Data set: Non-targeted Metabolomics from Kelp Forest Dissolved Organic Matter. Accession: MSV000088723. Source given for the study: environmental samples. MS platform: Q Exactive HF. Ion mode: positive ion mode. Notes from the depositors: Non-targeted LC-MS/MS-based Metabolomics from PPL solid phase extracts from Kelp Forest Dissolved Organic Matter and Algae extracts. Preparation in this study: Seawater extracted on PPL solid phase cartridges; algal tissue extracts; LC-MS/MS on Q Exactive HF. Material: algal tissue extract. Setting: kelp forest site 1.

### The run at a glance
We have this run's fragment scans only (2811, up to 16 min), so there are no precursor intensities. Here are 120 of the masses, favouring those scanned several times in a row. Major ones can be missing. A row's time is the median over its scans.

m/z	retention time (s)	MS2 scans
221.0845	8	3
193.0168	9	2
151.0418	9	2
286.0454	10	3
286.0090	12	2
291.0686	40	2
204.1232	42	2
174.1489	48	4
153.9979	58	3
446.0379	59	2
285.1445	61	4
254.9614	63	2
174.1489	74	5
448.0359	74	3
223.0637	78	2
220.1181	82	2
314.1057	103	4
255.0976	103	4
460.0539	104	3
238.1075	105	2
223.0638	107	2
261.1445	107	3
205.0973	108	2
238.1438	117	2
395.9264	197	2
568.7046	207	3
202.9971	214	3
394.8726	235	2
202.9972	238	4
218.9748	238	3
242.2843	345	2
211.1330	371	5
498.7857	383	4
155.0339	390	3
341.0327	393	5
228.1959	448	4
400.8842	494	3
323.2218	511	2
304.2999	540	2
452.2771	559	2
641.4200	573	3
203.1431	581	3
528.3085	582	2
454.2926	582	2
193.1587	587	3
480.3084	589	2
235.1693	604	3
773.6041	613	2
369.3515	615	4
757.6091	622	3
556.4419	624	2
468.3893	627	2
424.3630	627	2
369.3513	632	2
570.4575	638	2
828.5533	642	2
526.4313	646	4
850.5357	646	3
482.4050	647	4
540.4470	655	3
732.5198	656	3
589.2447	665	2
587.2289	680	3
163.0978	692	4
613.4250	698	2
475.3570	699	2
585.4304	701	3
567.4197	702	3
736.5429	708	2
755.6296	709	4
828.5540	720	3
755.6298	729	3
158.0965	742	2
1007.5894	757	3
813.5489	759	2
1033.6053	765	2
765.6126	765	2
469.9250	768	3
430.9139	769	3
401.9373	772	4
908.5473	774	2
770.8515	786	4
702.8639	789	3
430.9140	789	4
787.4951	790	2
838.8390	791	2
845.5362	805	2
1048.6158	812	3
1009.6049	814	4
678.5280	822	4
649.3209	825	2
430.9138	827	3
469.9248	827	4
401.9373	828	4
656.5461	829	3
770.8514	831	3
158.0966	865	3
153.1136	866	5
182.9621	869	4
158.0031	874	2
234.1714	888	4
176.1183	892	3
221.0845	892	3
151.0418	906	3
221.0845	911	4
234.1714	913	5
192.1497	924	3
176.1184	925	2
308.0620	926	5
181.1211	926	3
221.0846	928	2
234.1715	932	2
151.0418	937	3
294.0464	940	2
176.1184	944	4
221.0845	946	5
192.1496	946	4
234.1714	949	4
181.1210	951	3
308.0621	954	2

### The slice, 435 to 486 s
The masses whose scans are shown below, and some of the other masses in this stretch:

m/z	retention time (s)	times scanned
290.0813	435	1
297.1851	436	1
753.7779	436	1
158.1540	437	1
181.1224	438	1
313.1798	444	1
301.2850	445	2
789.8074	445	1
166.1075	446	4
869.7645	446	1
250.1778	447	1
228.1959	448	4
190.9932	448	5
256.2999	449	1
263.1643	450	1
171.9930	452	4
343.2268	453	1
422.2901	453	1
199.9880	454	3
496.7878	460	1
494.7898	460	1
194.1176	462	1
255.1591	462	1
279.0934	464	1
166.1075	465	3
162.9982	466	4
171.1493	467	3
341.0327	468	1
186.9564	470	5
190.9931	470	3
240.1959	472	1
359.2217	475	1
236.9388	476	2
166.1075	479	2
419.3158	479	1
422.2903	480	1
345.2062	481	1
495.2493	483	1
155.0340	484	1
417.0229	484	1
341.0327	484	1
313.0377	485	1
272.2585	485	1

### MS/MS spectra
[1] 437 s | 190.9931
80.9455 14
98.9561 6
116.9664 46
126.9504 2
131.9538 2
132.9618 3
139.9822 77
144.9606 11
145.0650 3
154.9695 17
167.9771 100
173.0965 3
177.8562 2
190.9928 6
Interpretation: Likely inorganic or metal-containing ion.

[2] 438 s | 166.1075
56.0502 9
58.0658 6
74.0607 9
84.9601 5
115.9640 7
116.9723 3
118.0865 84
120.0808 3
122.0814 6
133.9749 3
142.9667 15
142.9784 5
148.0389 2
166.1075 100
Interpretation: The ion is C6H16NO4+.
Chance of each structure for C6H15NO4 [M+H]+:
2-hydroxy-N,N-bis(2-hydroxyethyl)ethanamine oxide, [O-][N+](CCO)(CCO)CCO (0.48)
not listed (0.52)
Fragment ions:
56.0502 C3H6N+
58.0658 C3H8N+ (loss of C3H8O4)
74.0607 C3H8NO+ (loss of C3H8O3)
118.0865 C5H12NO2+ (loss of CH4O2)
122.0814 C4H12NO3+ (loss of C2H4O)
166.1075 C6H16NO4+ precursor

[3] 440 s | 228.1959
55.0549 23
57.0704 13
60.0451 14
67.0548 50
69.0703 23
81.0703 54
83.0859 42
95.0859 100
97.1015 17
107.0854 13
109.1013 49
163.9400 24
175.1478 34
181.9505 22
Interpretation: The ion is C13H26NO2+.
Fragment ions:
55.0549 C4H7+ (loss of C9H19NO2)
57.0704 C4H9+ (loss of C9H17NO2)
60.0451 C2H6NO+ (loss of C11H20O)
67.0548 C5H7+ (loss of C8H19NO2)
69.0703 C5H9+ (loss of C8H17NO2)
81.0703 C6H9+ (loss of C7H17NO2)
83.0859 C6H11+ (loss of C7H15NO2)
95.0859 C7H11+ (loss of C6H15NO2)
97.1015 C7H13+ (loss of C6H13NO2)
107.0854 C8H11+
109.1013 C8H13+ (loss of C5H13NO2)
175.1478 C13H19+ (loss of 2 H2O + NH3)

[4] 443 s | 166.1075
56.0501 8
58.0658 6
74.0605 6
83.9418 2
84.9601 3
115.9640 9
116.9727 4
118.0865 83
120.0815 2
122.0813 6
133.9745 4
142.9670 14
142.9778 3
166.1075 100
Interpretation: The ion is C6H16NO4+.
Chance of each structure for C6H15NO4 [M+H]+:
2-hydroxy-N,N-bis(2-hydroxyethyl)ethanamine oxide, [O-][N+](CCO)(CCO)CCO (0.48)
not listed (0.52)
Fragment ions:
56.0501 C3H6N+
58.0658 C3H8N+ (loss of C3H8O4)
74.0605 C3H8NO+ (loss of C3H8O3)
118.0865 C5H12NO2+ (loss of CH4O2)
122.0813 C4H12NO3+ (loss of C2H4O)
166.1075 C6H16NO4+ precursor

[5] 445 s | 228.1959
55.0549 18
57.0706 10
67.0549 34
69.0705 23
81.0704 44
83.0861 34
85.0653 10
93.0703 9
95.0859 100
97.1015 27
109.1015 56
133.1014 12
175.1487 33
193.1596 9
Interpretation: The ion is C13H26NO2+.
Fragment ions:
55.0549 C4H7+ (loss of C9H19NO2)
57.0706 C4H9+ (loss of C9H17NO2)
67.0549 C5H7+ (loss of C8H19NO2)
69.0705 C5H9+ (loss of C8H17NO2)
81.0704 C6H9+ (loss of C7H17NO2)
83.0861 C6H11+ (loss of C7H15NO2)
85.0653 C5H9O+ (loss of C8H17NO)
93.0703 C7H9+
95.0859 C7H11+ (loss of C6H15NO2)
97.1015 C7H13+ (loss of C6H13NO2)
109.1015 C8H13+ (loss of C5H13NO2)
133.1014 C10H13+
175.1487 C13H19+ (loss of 2 H2O + NH3)
193.1596 C13H21O+ (loss of H2O + NH3)

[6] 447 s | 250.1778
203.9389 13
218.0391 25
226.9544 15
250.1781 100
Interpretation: The ion is C13H25NNaO2+. This ion alone may not settle the call.

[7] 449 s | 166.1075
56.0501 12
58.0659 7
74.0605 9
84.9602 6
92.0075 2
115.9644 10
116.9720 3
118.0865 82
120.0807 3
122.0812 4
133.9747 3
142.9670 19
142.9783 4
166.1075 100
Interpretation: The ion is C6H16NO4+.
Chance of each structure for C6H15NO4 [M+H]+:
2-hydroxy-N,N-bis(2-hydroxyethyl)ethanamine oxide, [O-][N+](CCO)(CCO)CCO (0.48)
not listed (0.52)
Fragment ions:
56.0501 C3H6N+
58.0659 C3H8N+ (loss of C3H8O4)
74.0605 C3H8NO+ (loss of C3H8O3)
118.0865 C5H12NO2+ (loss of CH4O2)
122.0812 C4H12NO3+ (loss of C2H4O)
166.1075 C6H16NO4+ precursor

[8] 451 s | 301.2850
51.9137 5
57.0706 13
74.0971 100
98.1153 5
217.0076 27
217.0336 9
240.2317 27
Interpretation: Best ion formula, uncertain: C17H37N2O2+.
Fragment ions:
57.0706 C4H9+
74.0971 C4H12N+

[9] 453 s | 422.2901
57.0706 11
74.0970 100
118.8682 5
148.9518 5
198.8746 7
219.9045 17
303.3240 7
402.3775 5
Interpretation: Best ion formula, uncertain: C24H40NO5+. A better scan would help confirm this.
Fragment ions:
57.0706 C4H9+
74.0970 C4H12N+

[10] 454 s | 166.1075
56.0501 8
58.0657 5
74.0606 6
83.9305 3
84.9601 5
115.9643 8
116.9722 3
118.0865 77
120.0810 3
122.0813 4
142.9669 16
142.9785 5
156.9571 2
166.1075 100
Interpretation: The ion is C6H16NO4+.
Chance of each structure for C6H15NO4 [M+H]+:
2-hydroxy-N,N-bis(2-hydroxyethyl)ethanamine oxide, [O-][N+](CCO)(CCO)CCO (0.48)
not listed (0.52)
Fragment ions:
56.0501 C3H6N+
58.0657 C3H8N+ (loss of C3H8O4)
74.0606 C3H8NO+ (loss of C3H8O3)
118.0865 C5H12NO2+ (loss of CH4O2)
122.0813 C4H12NO3+ (loss of C2H4O)
166.1075 C6H16NO4+ precursor

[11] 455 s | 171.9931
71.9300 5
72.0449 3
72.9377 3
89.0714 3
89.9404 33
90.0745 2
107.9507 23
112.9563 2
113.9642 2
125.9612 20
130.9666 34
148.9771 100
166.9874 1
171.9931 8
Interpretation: Likely inorganic or metal-containing ion.

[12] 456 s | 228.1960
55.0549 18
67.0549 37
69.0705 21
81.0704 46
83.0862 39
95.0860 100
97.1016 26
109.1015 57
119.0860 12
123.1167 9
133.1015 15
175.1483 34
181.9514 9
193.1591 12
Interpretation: The ion is C13H26NO2+.
Fragment ions:
55.0549 C4H7+ (loss of C9H19NO2)
67.0549 C5H7+ (loss of C8H19NO2)
69.0705 C5H9+ (loss of C8H17NO2)
81.0704 C6H9+ (loss of C7H17NO2)
83.0862 C6H11+ (loss of C7H15NO2)
95.0860 C7H11+ (loss of C6H15NO2)
97.1016 C7H13+ (loss of C6H13NO2)
109.1015 C8H13+ (loss of C5H13NO2)
119.0860 C9H11+
123.1167 C9H15+ (loss of C4H11NO2)
133.1015 C10H13+
175.1483 C13H19+ (loss of 2 H2O + NH3)
193.1591 C13H21O+ (loss of H2O + NH3)

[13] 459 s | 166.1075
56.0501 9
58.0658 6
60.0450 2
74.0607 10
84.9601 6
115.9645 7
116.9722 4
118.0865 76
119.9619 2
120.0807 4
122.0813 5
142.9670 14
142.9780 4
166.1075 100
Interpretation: The ion is C6H16NO4+.
Chance of each structure for C6H15NO4 [M+H]+:
2-hydroxy-N,N-bis(2-hydroxyethyl)ethanamine oxide, [O-][N+](CCO)(CCO)CCO (0.48)
not listed (0.52)
Fragment ions:
56.0501 C3H6N+
58.0658 C3H8N+ (loss of C3H8O4)
74.0607 C3H8NO+ (loss of C3H8O3)
118.0865 C5H12NO2+ (loss of CH4O2)
122.0813 C4H12NO3+ (loss of C2H4O)
166.1075 C6H16NO4+ precursor

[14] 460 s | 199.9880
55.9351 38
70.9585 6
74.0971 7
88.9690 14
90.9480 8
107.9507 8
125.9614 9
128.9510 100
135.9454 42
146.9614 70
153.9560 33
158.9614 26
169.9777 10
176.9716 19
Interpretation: Likely inorganic or metal-containing ion.

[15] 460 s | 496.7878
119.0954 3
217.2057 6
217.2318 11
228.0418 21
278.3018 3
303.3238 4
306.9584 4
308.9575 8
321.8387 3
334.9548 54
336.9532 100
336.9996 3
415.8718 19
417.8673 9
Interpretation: Likely inorganic or metal-containing ion.

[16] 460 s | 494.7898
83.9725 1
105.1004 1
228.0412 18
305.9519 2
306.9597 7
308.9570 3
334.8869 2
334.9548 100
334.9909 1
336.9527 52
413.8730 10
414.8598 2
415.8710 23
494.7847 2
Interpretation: Likely inorganic or metal-containing ion.

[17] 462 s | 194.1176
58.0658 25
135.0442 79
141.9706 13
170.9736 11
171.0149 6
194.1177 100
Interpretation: [M]+ of C11H16NO2; best candidate, uncertain: (4-carboxyphenyl)methyl-trimethylazanium, C[N+](C)(C)Cc1ccc(C(=O)O)cc1.
Chance of each structure for C11H16NO2 [M]+:
(4-carboxyphenyl)methyl-trimethylazanium, C[N+](C)(C)Cc1ccc(C(=O)O)cc1 (0.56)
(3-carboxyphenyl)methyl-trimethylazanium, C[N+](C)(C)Cc1cccc(C(=O)O)c1 (0.06)
not listed (0.38)
Fragment ions:
58.0658 C3H8N+ (loss of C8H8O2)
135.0442 C8H7O2+ (loss of C3H9N)
194.1177 C11H16NO2+ precursor

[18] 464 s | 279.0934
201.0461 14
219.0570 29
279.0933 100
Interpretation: The ion is C18H16OP+.

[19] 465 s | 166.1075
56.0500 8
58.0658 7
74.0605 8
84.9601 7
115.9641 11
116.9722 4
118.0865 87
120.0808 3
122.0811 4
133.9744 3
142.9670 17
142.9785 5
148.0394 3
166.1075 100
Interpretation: The ion is C6H16NO4+.
Chance of each structure for C6H15NO4 [M+H]+:
2-hydroxy-N,N-bis(2-hydroxyethyl)ethanamine oxide, [O-][N+](CCO)(CCO)CCO (0.48)
not listed (0.52)
Fragment ions:
56.0500 C3H6N+
58.0658 C3H8N+ (loss of C3H8O4)
74.0605 C3H8NO+ (loss of C3H8O3)
118.0865 C5H12NO2+ (loss of CH4O2)
122.0811 C4H12NO3+ (loss of C2H4O)
166.1075 C6H16NO4+ precursor

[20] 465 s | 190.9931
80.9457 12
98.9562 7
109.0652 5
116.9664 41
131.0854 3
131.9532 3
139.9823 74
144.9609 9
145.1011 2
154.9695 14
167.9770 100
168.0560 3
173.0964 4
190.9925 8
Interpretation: Likely inorganic or metal-containing ion.

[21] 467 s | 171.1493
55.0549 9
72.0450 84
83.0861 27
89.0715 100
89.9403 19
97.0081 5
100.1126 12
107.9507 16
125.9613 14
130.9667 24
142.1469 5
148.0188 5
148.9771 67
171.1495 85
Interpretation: [M+H]+ of C9H18N2O; a weak lead is 3-Cyclohexyl-1,1-dimethylurea, CN(C)C(=O)NC1CCCCC1 or something close to it.
Chance of each structure for C9H18N2O [M+H]+:
3-Cyclohexyl-1,1-dimethylurea, CN(C)C(=O)NC1CCCCC1 (0.48)
not listed (0.52)
Fragment ions:
55.0549 C4H7+ (loss of C5H12N2O)
72.0450 C3H6NO+ (loss of C6H13N)
83.0861 C6H11+ (loss of C3H8N2O)
89.0715 C3H9N2O+ (loss of C6H10)
100.1126 C6H14N+ (loss of C3H5NO)
171.1495 C9H19N2O+ precursor

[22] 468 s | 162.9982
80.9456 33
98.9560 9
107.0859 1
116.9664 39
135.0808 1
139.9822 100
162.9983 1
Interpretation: Likely inorganic or metal-containing ion.

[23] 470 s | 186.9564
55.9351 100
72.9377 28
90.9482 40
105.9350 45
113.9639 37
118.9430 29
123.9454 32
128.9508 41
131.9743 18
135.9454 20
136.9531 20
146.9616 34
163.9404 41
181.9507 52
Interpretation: Likely inorganic or metal-containing ion.

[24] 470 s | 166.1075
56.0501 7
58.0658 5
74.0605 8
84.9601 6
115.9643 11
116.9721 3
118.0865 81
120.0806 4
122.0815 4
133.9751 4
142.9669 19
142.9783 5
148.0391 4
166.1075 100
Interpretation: The ion is C6H16NO4+.
Chance of each structure for C6H15NO4 [M+H]+:
2-hydroxy-N,N-bis(2-hydroxyethyl)ethanamine oxide, [O-][N+](CCO)(CCO)CCO (0.48)
not listed (0.52)
Fragment ions:
56.0501 C3H6N+
58.0658 C3H8N+ (loss of C3H8O4)
74.0605 C3H8NO+ (loss of C3H8O3)
118.0865 C5H12NO2+ (loss of CH4O2)
122.0815 C4H12NO3+ (loss of C2H4O)
166.1075 C6H16NO4+ precursor

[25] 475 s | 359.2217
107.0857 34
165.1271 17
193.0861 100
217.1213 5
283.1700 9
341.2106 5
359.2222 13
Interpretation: The ion is C22H31O4+.
Fragment ions:
107.0857 C8H11+
165.1271 C11H17O+ (loss of C11H14O3)
193.0861 C11H13O3+ (loss of C11H18O)
283.1700 C19H23O2+ (loss of C3H8O2)
359.2222 C22H31O4+ precursor

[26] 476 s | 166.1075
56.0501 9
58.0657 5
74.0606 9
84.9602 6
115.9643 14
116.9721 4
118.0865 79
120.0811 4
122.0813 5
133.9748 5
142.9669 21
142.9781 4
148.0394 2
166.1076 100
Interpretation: The ion is C6H16NO4+.
Chance of each structure for C6H15NO4 [M+H]+:
2-hydroxy-N,N-bis(2-hydroxyethyl)ethanamine oxide, [O-][N+](CCO)(CCO)CCO (0.48)
not listed (0.52)
Fragment ions:
56.0501 C3H6N+
58.0657 C3H8N+ (loss of C3H8O4)
74.0606 C3H8NO+ (loss of C3H8O3)
118.0865 C5H12NO2+ (loss of CH4O2)
122.0813 C4H12NO3+ (loss of C2H4O)
166.1076 C6H16NO4+ precursor

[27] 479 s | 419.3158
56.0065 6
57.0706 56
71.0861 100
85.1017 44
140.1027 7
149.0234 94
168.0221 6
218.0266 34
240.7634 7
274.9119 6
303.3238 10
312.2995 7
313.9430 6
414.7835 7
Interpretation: Ion C26H43O4+, likely [M+H]+ of C26H42O4; structure open. Likely class: Benzene and substituted derivatives.
Fragment ions:
57.0706 C4H9+
71.0861 C5H11+
85.1017 C6H13+
149.0234 C8H5O3+

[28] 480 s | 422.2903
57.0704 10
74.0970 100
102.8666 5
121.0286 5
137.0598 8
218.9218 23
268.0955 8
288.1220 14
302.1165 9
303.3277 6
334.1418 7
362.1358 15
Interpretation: Best ion formula, uncertain: C24H40NO5+. A better scan would help confirm this.
Fragment ions:
57.0704 C4H9+
74.0970 C4H12N+
121.0286 C7H5O2+
137.0598 C8H9O2+

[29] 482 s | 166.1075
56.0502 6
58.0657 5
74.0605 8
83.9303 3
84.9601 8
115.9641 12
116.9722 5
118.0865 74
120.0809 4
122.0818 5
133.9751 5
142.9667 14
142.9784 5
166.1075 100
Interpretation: The ion is C6H16NO4+.
Chance of each structure for C6H15NO4 [M+H]+:
2-hydroxy-N,N-bis(2-hydroxyethyl)ethanamine oxide, [O-][N+](CCO)(CCO)CCO (0.48)
not listed (0.52)
Fragment ions:
56.0502 C3H6N+
58.0657 C3H8N+ (loss of C3H8O4)
74.0605 C3H8NO+ (loss of C3H8O3)
118.0865 C5H12NO2+ (loss of CH4O2)
122.0818 C4H12NO3+ (loss of C2H4O)
166.1075 C6H16NO4+ precursor

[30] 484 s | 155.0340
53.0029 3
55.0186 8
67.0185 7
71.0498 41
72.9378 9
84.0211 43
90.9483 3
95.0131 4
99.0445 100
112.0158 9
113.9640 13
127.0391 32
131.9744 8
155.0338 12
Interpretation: The ion is C7H7O4+.
Fragment ions:
55.0186 C3H3O+ (loss of C4H4O3)
67.0185 C4H3O+ (loss of C3H4O3)
71.0498 C4H7O+ (loss of C3O3)
99.0445 C5H7O2+ (loss of C2O2)
127.0391 C6H7O3+ (loss of CO)
155.0338 C7H7O4+ precursor

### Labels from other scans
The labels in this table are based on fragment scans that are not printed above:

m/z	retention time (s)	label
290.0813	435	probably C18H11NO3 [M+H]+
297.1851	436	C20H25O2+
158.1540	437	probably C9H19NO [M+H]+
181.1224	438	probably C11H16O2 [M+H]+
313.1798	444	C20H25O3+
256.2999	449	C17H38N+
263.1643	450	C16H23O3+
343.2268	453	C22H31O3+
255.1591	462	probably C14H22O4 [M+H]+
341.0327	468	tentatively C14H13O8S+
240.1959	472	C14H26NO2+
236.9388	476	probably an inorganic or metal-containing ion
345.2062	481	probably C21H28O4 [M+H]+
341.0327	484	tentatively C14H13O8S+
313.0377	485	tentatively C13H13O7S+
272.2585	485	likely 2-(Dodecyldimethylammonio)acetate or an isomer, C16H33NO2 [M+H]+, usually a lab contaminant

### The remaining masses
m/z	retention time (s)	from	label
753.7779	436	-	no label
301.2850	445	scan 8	tentatively C17H37N2O2+
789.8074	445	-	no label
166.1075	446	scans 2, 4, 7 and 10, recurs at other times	C6H16NO4+ (perhaps background, or a peak's tail)
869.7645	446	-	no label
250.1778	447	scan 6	probably C13H25NNaO2+
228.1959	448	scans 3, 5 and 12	C13H26NO2+
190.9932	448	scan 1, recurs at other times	probably an inorganic or metal-containing ion (perhaps background, or a peak's tail)
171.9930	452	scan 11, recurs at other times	probably an inorganic or metal-containing ion (perhaps background, or a peak's tail)
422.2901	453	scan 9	tentatively C24H40NO5+
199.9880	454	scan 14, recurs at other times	probably an inorganic or metal-containing ion (perhaps background, or a peak's tail)
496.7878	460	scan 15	probably an inorganic or metal-containing ion
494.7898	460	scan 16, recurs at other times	probably an inorganic or metal-containing ion (perhaps background, or a peak's tail)
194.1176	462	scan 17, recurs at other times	tentatively (4-carboxyphenyl)methyl-trimethylazanium, C11H16NO2 [M]+, usually a lab contaminant (perhaps background, or a peak's tail)
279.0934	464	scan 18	probably C18H16OP+
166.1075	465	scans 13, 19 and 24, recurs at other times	C6H16NO4+ (perhaps background, or a peak's tail)
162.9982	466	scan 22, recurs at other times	probably an inorganic or metal-containing ion (perhaps background, or a peak's tail)
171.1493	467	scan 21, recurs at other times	tentatively 3-Cyclohexyl-1,1-dimethylurea or an isomer, C9H18N2O [M+H]+ (perhaps background, or a peak's tail)
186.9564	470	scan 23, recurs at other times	probably an inorganic or metal-containing ion (perhaps background, or a peak's tail)
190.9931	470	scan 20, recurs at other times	probably an inorganic or metal-containing ion (perhaps background, or a peak's tail)
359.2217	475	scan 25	C22H31O4+
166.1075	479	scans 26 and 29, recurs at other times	C6H16NO4+ (perhaps background, or a peak's tail)
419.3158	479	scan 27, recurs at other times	probably C26H42O4 [M+H]+ (perhaps background, or a peak's tail)
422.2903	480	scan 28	tentatively C24H40NO5+
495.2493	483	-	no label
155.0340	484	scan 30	C7H7O4+
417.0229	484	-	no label